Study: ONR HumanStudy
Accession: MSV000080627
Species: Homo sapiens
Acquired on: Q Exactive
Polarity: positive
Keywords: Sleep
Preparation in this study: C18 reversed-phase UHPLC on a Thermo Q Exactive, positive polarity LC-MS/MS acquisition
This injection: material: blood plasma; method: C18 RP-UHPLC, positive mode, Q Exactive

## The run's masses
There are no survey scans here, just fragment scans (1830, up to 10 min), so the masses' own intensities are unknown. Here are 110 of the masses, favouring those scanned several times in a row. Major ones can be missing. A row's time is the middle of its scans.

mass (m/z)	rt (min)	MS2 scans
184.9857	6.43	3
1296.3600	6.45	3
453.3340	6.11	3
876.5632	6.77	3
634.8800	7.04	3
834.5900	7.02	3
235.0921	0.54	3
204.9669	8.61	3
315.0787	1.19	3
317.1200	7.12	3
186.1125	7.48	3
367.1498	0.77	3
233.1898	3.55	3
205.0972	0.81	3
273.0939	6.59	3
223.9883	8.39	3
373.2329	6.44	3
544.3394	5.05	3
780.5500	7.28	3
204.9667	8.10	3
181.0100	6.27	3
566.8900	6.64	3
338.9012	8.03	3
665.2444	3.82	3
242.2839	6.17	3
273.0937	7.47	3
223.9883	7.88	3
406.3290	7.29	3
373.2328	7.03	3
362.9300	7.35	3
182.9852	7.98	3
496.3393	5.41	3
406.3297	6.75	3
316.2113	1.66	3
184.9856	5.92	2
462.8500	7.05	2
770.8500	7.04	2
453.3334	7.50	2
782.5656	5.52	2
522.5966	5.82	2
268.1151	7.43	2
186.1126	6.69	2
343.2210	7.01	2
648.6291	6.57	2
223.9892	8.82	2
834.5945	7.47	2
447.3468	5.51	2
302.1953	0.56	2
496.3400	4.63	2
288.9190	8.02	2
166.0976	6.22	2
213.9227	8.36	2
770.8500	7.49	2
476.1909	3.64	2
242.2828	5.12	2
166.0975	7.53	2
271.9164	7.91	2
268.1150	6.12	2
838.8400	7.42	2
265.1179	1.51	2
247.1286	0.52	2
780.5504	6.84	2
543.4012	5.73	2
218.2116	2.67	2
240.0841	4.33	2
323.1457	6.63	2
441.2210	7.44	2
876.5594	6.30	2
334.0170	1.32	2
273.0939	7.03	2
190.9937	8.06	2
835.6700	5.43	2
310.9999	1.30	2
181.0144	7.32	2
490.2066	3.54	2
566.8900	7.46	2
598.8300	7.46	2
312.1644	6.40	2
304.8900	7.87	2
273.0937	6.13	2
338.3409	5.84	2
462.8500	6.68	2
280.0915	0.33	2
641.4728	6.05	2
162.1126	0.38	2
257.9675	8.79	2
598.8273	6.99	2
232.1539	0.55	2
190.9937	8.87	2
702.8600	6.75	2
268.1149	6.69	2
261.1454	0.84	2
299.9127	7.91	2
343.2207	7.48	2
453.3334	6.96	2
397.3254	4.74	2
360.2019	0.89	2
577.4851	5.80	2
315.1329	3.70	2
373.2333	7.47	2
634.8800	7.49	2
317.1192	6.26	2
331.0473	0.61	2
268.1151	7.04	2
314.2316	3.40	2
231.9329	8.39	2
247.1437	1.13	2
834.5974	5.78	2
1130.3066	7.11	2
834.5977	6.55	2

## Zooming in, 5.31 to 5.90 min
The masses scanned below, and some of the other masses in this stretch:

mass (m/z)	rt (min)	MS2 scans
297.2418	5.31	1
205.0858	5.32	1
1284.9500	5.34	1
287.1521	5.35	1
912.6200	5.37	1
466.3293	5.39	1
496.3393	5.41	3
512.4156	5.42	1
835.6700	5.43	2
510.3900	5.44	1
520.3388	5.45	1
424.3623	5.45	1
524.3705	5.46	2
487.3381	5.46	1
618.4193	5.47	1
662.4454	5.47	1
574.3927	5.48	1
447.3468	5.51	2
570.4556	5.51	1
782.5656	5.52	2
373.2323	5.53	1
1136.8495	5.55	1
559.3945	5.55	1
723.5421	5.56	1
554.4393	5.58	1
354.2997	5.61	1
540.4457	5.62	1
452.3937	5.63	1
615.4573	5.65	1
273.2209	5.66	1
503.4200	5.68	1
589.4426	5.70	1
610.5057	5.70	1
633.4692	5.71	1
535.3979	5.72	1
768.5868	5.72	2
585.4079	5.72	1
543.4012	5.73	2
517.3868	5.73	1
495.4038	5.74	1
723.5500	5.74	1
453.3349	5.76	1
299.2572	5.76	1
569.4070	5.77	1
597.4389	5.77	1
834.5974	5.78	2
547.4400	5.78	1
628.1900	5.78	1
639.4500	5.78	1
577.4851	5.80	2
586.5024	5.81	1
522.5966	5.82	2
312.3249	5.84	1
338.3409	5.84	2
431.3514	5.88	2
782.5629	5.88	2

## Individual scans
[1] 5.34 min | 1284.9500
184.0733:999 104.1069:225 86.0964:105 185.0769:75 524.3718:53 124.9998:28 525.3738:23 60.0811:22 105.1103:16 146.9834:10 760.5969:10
Small ions: 104.1069 C5H14NO+, 86.0964 C5H12N+. Possible markers: 104.1069 (choline). No formula scored well. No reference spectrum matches.

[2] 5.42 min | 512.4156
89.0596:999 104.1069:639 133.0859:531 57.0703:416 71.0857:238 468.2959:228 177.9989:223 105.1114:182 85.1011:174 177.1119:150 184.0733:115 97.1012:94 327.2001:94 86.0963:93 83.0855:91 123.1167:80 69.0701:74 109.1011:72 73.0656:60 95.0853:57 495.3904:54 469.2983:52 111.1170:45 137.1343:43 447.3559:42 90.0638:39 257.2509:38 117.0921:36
The ion is C26H58NO8+. Estimated probability 0.92. Class: Organooxygen compounds.
Annotated peaks:
- 495.3904 C26H55O8+ (loss of NH3)
- 327.2001 C14H31O8+
- 177.1119 C8H17O4+
- 133.0859 C6H13O3+
- 123.1167 C9H15+
- 111.1170 C8H15+
- 109.1011 C8H13+
- 97.1012 C7H13+
- 95.0853 C7H11+
- 89.0596 C4H9O2+
- 85.1011 C6H13+
- 83.0855 C6H11+
- 73.0656 C4H9O+
- 71.0857 C5H11+
- 69.0701 C5H9+
- 57.0703 C4H9+

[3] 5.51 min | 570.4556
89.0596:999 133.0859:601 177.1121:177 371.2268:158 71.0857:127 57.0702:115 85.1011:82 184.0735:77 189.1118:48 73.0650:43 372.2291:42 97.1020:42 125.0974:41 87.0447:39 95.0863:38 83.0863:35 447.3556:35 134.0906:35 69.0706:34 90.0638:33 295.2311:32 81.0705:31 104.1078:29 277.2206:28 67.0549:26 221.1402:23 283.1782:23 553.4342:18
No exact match. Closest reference: Polidocanol, CCCCCCCCCCCCOCCOCCOCCOCCOCCOCCOCCOCCOCCO ([M+NH4]+ 600.4681), shifted by -30.0106 (-CH2O). Formula C29H60O9, [M+NH4]+. Treat the relationship as a lead only.
Annotated peaks:
- 553.4342 C29H61O9+ (loss of NH3)
- 177.1121 C8H17O4+
- 133.0859 C6H13O3+
- 97.1020 C7H13+
- 89.0596 C4H9O2+
- 87.0447 C4H7O2+
- 85.1011 C6H13+
- 83.0863 C6H11+
- 73.0650 C4H9O+
- 71.0857 C5H11+
- 69.0706 C5H9+
- 57.0702 C4H9+

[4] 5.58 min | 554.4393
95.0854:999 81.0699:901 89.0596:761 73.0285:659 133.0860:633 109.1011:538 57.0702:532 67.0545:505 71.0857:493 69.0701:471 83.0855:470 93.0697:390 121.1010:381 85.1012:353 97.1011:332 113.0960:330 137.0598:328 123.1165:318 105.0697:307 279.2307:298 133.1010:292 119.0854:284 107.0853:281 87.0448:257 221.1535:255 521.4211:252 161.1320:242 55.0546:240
The ion is C32H60NO6+. Estimated probability 0.92.
Annotated peaks:
- 279.2307 C18H31O2+
- 221.1535 C14H21O2+
- 161.1320 C12H17+
- 137.0598 C8H9O2+
- 133.1010 C10H13+
- 123.1165 C9H15+
- 121.1010 C9H13+
- 119.0854 C9H11+
- 113.0960 C7H13O+
- 109.1011 C8H13+
- 107.0853 C8H11+
- 105.0697 C8H9+
- 97.1011 C7H13+
- 95.0854 C7H11+
- 93.0697 C7H9+
- 87.0448 C4H7O2+
- 85.1012 C6H13+
- 83.0855 C6H11+
- 81.0699 C6H9+
- 73.0285 C3H5O2+
- 71.0857 C5H11+
- 69.0701 C5H9+
- 67.0545 C5H7+
- 57.0702 C4H9+
- 55.0546 C4H7+

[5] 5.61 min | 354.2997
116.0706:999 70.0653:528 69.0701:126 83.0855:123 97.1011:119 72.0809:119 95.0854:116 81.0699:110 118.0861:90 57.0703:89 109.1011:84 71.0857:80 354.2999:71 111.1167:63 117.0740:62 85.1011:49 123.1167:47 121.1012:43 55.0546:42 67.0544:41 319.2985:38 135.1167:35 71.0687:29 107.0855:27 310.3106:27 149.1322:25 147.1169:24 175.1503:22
The ion is C21H40NO3+. Estimated probability 1.00. Class: Carboxylic acids and derivatives.
Annotated peaks:
- 354.2999 C21H40NO3+ precursor
- 123.1167 C9H15+
- 121.1012 C9H13+
- 118.0861 C5H12NO2+
- 116.0706 C5H10NO2+
- 111.1167 C8H15+
- 109.1011 C8H13+
- 97.1011 C7H13+
- 95.0854 C7H11+
- 85.1011 C6H13+
- 83.0855 C6H11+
- 81.0699 C6H9+
- 72.0809 C4H10N+
- 71.0857 C5H11+
- 70.0653 C4H8N+
- 69.0701 C5H9+
- 67.0544 C5H7+
- 57.0703 C4H9+
- 55.0546 C4H7+

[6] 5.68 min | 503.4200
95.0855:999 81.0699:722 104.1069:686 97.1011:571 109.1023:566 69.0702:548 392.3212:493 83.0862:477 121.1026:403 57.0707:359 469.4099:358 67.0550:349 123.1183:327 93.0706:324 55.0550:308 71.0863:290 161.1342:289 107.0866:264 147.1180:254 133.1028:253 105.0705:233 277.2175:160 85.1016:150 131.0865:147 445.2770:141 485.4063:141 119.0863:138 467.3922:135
Level 4: C31H54N2O3 | [M+H]+.
Annotated peaks:
- 277.2175 C18H29O2+
- 131.0865 C10H11+
- 119.0863 C9H11+
- 107.0866 C8H11+
- 105.0705 C8H9+
- 104.1069 C5H14NO+
- 97.1011 C7H13+
- 95.0855 C7H11+
- 93.0706 C7H9+
- 85.1016 C6H13+
- 83.0862 C6H11+
- 81.0699 C6H9+
- 71.0863 C5H11+
- 69.0702 C5H9+
- 67.0550 C5H7+
- 57.0707 C4H9+
- 55.0550 C4H7+

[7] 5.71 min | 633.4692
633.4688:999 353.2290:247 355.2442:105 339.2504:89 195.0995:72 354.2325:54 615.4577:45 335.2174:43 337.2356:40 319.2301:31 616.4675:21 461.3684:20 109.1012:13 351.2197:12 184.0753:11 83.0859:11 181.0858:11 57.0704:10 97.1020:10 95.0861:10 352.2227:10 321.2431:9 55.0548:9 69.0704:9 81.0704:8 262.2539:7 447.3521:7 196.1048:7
Tentative composition C36H66NaO7+. A better scan would help confirm this. Estimated probability 0.79.
Ranked candidates for C36H66O7 [M+Na]+:
- CCCCCCC(O)CC=CCCCCCCCC(=O)OOOC(=O)CCCCCCCC=CCC(O)CCCCCC 0.06
- CCCCCC=CCC(O)C(O)CCCCCCCC(=O)OOC(=O)CCCCCCCC=CCC(O)CCCCCC (in silico) 0.04
- other 0.90
Annotated peaks:
- 633.4688 C36H66NaO7+ precursor
- 615.4577 C36H64NaO6+ (loss of H2O)
- 355.2442 C18H36NaO5+
- 353.2290 C18H34NaO5+
- 335.2174 C18H32NaO4+
- 195.0995 C9H16NaO3+
- 181.0858 C10H13O3+
- 109.1012 C8H13+
- 97.1020 C7H13+
- 95.0861 C7H11+
- 83.0859 C6H11+
- 57.0704 C4H9+

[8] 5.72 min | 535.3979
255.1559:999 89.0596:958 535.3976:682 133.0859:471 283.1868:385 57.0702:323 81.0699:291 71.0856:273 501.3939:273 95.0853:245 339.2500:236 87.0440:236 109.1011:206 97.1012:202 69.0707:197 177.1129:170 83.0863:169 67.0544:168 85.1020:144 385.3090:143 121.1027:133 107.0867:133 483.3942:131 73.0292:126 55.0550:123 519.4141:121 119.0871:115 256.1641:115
Small ions: 109.1011 C8H13+, 97.1012 C7H13+, 95.0853 C7H11+, 89.0596 C4H9O2+, 87.0440 C4H7O2+, 85.1020 C6H13+, 83.0863 C6H11+, 81.0699 C6H9+, 73.0292 C3H5O2+, 71.0856 C5H11+, 69.0707 C5H9+, 67.0544 C5H7+, 57.0702 C4H9+, 55.0550 C4H7+. Possible markers: 89.0596 (polyethylene glycol unit). No formula scored well. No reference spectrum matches.

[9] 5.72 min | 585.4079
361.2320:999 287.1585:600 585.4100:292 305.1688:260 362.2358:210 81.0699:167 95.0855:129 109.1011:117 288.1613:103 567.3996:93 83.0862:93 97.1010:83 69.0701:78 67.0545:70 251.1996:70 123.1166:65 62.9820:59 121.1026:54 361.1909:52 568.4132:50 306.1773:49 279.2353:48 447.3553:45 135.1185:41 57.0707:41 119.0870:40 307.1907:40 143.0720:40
Ranked ion formulas (unconfirmed): C35H57N2O3S+ 0.60. Assuming C35H57N2O3S+: fragments: 567.3996 C35H55N2O2S+, 447.3553 C27H47N2O3+, 361.2320 C21H33N2OS+, 305.1688 C17H25N2OS+, 287.1585 C17H23N2S+, 251.1996 C16H27O2+, 123.1166 C9H15+, 109.1011 C8H13+, 97.1010 C7H13+, 95.0855 C7H11+, 83.0862 C6H11+, 81.0699 C6H9+, 69.0701 C5H9+, 67.0545 C5H7+, 57.0707 C4H9+. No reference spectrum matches.

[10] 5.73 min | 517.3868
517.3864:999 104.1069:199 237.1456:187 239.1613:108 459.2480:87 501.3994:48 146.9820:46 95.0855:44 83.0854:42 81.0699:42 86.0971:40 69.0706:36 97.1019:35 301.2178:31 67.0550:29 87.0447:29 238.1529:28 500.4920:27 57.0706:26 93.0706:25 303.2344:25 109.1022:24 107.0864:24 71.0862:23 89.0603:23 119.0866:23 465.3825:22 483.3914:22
Small ions: 119.0866 C9H11+, 109.1022 C8H13+, 107.0864 C8H11+, 104.1069 C5H14NO+, 97.1019 C7H13+, 95.0855 C7H11+, 93.0706 C7H9+, 89.0603 C4H9O2+, 87.0447 C4H7O2+, 86.0971 C5H12N+, 83.0854 C6H11+, 81.0699 C6H9+, 71.0862 C5H11+, 69.0706 C5H9+, 67.0550 C5H7+, 57.0706 C4H9+. Possible markers: 104.1069 (choline), 86.0971 (leucine or isoleucine immonium). No formula scored well. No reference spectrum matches.

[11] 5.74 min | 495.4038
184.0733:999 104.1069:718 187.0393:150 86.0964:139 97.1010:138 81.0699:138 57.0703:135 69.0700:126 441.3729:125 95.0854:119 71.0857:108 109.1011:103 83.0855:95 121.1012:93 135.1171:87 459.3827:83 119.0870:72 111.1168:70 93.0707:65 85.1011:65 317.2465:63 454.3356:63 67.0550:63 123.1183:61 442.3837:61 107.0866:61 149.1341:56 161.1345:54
Mass differences fit 3 H2O to 441.3729. Small ions: 135.1171 C10H15+, 121.1012 C9H13+, 111.1168 C8H15+, 109.1011 C8H13+, 107.0866 C8H11+, 104.1069 C5H14NO+, 97.1010 C7H13+, 95.0854 C7H11+, 93.0707 C7H9+, 86.0964 C5H12N+, 85.1011 C6H13+, 83.0855 C6H11+, 81.0699 C6H9+, 71.0857 C5H11+, 69.0700 C5H9+, 67.0550 C5H7+, 57.0703 C4H9+. Possible markers: 104.1069 (choline). No formula scored well. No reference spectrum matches.

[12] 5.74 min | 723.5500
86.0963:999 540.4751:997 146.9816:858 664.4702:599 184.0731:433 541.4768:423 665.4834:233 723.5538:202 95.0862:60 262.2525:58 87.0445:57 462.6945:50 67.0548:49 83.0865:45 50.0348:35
Small ions: 95.0862 C7H11+, 87.0445 C4H7O2+, 86.0963 C5H12N+. No formula scored well. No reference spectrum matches.

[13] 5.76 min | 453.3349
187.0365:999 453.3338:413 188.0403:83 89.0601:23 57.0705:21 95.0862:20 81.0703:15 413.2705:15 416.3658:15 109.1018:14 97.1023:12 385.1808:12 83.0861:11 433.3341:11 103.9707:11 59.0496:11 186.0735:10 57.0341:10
Tentative composition C28H46NaO3+. Estimated probability 0.68.
Ranked candidates for C28H46O3 [M+Na]+:
- Cc1cc(O)c(C=O)c2c1OC(C)(CCCC(C)CCCC(C)CCCC(C)C)CC2 0.18
- CC1=C(C)C2=C(CCC(C)(CCCC(C)CCCC(C)CCCC(C)C)O2)C(=O)C1=O 0.10
- Cc1c(O)cc2c(c1C=O)OC(C)(CCCC(C)CCCC(C)CCCC(C)C)CC2 0.07
- CC(=CCC1=C(O)C(C)=C(C)C(=O)C1=O)CCCC(C)CCCC(C)CCCC(C)C 0.06
- CC(=O)c1c(O)ccc2c1OC(C)(CCCC(C)CCCC(C)CCCC(C)C)CC2 0.05
- other 0.54
Annotated peaks:
- 453.3338 C28H46NaO3+ precursor
- 187.0365 C9H8NaO3+

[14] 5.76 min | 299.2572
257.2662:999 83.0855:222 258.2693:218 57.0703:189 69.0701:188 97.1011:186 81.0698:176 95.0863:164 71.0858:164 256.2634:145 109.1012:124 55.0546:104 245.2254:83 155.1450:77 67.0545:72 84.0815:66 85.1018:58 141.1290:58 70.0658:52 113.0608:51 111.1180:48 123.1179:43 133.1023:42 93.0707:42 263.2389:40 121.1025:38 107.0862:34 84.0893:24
The ion is C18H35O3+. Estimated probability 1.00.
Ranked candidates:
- FA 18:1+1O, CCCCCCCCC1OC1CCCCCCCC(=O)O as [M+H]+ 0.11
- 6,7-dihydroxyoctadecanoic acid, CCCCCCCCCCCC(O)C(O)CCCCC(=O)O as [M+H-H2O]+ 0.04
- 2,12-dihydroxyoctadecanoic acid, CCCCCCC(O)CCCCCCCCCC(O)C(=O)O as [M+H-H2O]+ 0.04
- other 0.81
Annotated peaks:
- 245.2254 C18H29+ (loss of 3 H2O)
- 123.1179 C9H15+
- 113.0608 C6H9O2+
- 109.1012 C8H13+
- 97.1011 C7H13+
- 95.0863 C7H11+
- 93.0707 C7H9+
- 85.1018 C6H13+
- 83.0855 C6H11+
- 81.0698 C6H9+
- 71.0858 C5H11+
- 69.0701 C5H9+
- 67.0545 C5H7+
- 57.0703 C4H9+
- 55.0546 C4H7+

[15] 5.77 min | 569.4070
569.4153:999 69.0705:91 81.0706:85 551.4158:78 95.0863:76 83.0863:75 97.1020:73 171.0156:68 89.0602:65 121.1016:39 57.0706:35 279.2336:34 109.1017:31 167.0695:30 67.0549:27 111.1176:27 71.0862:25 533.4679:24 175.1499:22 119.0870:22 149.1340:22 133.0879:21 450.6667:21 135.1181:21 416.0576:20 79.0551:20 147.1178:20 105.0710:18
Small ions: 147.1178 C11H15+, 121.1016 C9H13+, 111.1176 C8H15+, 109.1017 C8H13+, 97.1020 C7H13+, 95.0863 C7H11+, 89.0602 C4H9O2+, 83.0863 C6H11+, 81.0706 C6H9+, 79.0551 C6H7+, 71.0862 C5H11+, 69.0705 C5H9+, 67.0549 C5H7+, 57.0706 C4H9+. Possible markers: 89.0602 (polyethylene glycol unit). No formula scored well. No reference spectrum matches.

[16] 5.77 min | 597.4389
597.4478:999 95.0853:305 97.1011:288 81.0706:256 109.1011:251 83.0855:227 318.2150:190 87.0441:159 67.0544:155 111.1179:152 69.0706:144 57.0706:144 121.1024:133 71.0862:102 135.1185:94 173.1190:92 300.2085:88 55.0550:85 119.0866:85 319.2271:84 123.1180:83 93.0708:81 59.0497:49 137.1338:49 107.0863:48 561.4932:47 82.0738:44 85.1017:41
Small ions: 119.0866 C9H11+, 109.1011 C8H13+, 107.0863 C8H11+, 97.1011 C7H13+, 95.0853 C7H11+, 93.0708 C7H9+, 87.0441 C4H7O2+, 85.1017 C6H13+, 83.0855 C6H11+, 81.0706 C6H9+, 71.0862 C5H11+, 69.0706 C5H9+, 67.0544 C5H7+, 59.0497 C3H7O+, 57.0706 C4H9+, 55.0550 C4H7+. No formula scored well. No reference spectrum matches.

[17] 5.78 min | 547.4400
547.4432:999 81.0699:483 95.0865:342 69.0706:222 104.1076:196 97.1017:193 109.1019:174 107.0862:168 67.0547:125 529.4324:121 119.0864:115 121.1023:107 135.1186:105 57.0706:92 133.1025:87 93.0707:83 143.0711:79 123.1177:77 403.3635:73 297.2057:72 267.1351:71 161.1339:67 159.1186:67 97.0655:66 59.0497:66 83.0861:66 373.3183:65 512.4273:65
Mass differences fit H2O to 529.4324. Small ions: 143.0711 C7H11O3+, 123.1177 C9H15+, 119.0864 C9H11+, 109.1019 C8H13+, 107.0862 C8H11+, 104.1076 C5H14NO+, 97.1017 C7H13+, 97.0655 C6H9O+, 95.0865 C7H11+, 93.0707 C7H9+, 83.0861 C6H11+, 81.0699 C6H9+, 69.0706 C5H9+, 67.0547 C5H7+, 59.0497 C3H7O+, 57.0706 C4H9+. Possible markers: 104.1076 (choline). No formula scored well. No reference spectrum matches.

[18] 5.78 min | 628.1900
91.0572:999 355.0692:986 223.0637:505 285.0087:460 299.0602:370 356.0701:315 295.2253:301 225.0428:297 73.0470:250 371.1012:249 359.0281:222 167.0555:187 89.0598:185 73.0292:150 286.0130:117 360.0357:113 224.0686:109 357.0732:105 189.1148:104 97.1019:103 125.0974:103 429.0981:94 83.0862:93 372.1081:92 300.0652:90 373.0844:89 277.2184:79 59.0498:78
Reads as siloxane background ion. Estimated probability 0.95.

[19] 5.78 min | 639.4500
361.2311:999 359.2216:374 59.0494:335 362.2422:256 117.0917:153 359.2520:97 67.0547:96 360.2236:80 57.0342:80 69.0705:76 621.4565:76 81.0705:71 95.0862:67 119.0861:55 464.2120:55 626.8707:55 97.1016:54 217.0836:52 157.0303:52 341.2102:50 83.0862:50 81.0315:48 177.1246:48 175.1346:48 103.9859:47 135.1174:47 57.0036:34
Small ions: 119.0861 C9H11+, 117.0917 C6H13O2+, 97.1016 C7H13+, 95.0862 C7H11+, 81.0705 C6H9+, 69.0705 C5H9+, 67.0547 C5H7+, 59.0494 C3H7O+, 57.0342 C3H5O+. No formula scored well. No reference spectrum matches.

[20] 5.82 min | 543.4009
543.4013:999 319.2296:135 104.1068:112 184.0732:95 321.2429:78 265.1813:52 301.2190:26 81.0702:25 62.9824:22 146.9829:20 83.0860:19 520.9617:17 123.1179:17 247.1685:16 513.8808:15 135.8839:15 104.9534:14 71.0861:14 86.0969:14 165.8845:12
Small ions: 123.1179 C9H15+, 104.1068 C5H14NO+, 86.0969 C5H12N+, 83.0860 C6H11+, 81.0702 C6H9+, 71.0861 C5H11+. Possible markers: 104.1068 (choline). No formula scored well. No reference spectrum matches.

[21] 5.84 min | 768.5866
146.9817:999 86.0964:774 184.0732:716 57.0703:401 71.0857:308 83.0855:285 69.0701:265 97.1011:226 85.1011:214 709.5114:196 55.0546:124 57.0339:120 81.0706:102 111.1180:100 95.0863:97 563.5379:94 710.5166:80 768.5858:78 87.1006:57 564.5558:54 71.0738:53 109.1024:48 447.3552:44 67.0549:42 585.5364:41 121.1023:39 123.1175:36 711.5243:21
Tentative composition C42H84NNaO7P+. Estimated probability 0.85. Class: Glycerophospholipids.
Annotated peaks:
- 768.5858 C42H84NNaO7P+ precursor
- 709.5114 C39H75NaO7P+ (loss of C3H9N)
- 146.9817 C2H5NaO4P+
- 97.1011 C7H13+
- 95.0863 C7H11+
- 86.0964 C5H12N+
- 85.1011 C6H13+
- 83.0855 C6H11+
- 81.0706 C6H9+
- 71.0857 C5H11+
- 69.0701 C5H9+
- 67.0549 C5H7+
- 57.0703 C4H9+
- 57.0339 C3H5O+
- 55.0546 C4H7+

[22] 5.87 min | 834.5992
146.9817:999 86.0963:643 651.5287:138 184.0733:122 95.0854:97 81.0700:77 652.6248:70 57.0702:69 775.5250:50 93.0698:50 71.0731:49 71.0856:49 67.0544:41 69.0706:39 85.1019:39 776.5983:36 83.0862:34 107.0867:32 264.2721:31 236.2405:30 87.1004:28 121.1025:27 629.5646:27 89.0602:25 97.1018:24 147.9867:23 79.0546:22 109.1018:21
Ion C46H86NNaO8P+, likely [M+Na]+ of C46H86NO8P; structure open. Estimated probability 0.82. Class: Glycerophospholipids.
Annotated peaks:
- 775.5250 C43H77NaO8P+ (loss of C3H9N)
- 652.6248 C41H82NO4+
- 146.9817 C2H5NaO4P+
- 95.0854 C7H11+
- 93.0698 C7H9+
- 86.0963 C5H12N+
- 81.0700 C6H9+
- 71.0856 C5H11+
- 67.0544 C5H7+
- 57.0702 C4H9+

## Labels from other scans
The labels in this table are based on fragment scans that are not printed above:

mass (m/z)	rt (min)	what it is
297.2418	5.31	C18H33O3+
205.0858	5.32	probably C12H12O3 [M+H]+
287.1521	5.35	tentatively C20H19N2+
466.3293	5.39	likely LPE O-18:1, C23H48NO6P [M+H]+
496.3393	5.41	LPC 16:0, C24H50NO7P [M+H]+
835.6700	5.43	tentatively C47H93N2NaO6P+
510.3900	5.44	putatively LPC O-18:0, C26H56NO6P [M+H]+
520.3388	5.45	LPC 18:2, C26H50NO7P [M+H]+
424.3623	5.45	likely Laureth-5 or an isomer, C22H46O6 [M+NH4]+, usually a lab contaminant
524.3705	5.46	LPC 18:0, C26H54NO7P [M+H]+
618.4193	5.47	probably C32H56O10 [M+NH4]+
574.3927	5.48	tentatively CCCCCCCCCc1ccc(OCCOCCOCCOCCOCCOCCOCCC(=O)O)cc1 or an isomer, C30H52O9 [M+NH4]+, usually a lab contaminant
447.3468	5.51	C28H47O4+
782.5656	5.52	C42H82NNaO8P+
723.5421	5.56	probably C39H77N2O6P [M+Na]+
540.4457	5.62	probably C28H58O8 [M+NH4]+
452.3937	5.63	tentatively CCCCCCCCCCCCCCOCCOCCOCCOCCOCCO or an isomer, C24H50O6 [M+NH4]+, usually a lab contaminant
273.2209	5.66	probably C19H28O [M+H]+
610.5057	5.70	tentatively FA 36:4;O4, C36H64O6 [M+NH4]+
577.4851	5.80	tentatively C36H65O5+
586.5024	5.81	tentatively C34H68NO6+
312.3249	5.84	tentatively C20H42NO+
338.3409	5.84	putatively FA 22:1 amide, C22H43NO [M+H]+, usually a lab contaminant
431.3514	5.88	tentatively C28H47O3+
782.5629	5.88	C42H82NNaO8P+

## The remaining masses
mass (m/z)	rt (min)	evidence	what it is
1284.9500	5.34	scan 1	unknown
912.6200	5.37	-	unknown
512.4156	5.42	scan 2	C26H58NO8+
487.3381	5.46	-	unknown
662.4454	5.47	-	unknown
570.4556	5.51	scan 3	probably C29H60O9 [M+NH4]+
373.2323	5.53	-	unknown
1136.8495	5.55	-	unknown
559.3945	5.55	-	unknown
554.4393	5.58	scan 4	C32H60NO6+
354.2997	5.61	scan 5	C21H40NO3+
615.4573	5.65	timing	probably [M+Na]+ of the molecule that gives 610.5057 (tentatively FA 36:4;O4)
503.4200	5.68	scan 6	probably C31H54N2O3 [M+H]+
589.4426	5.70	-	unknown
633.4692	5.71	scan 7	tentatively C36H66NaO7+
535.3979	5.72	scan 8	unknown
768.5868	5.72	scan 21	tentatively C42H84NNaO7P+
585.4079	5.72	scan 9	unknown
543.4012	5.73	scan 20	unknown
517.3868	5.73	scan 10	unknown
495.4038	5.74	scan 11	unknown
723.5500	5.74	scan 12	unknown
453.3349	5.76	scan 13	tentatively C28H46NaO3+
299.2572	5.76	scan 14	C18H35O3+
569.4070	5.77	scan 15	unknown
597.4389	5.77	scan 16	unknown
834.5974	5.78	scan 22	probably C46H86NO8P [M+Na]+
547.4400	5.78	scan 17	unknown
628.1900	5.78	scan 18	probably a siloxane background ion
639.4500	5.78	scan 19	unknown
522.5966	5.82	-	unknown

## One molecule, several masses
- At 5.70 min, 2 masses probably come from one molecule, tentatively FA 36:4;O4 (C36H64O6): 610.5057 [M+NH4]+ and 615.4573 [M+Na]+.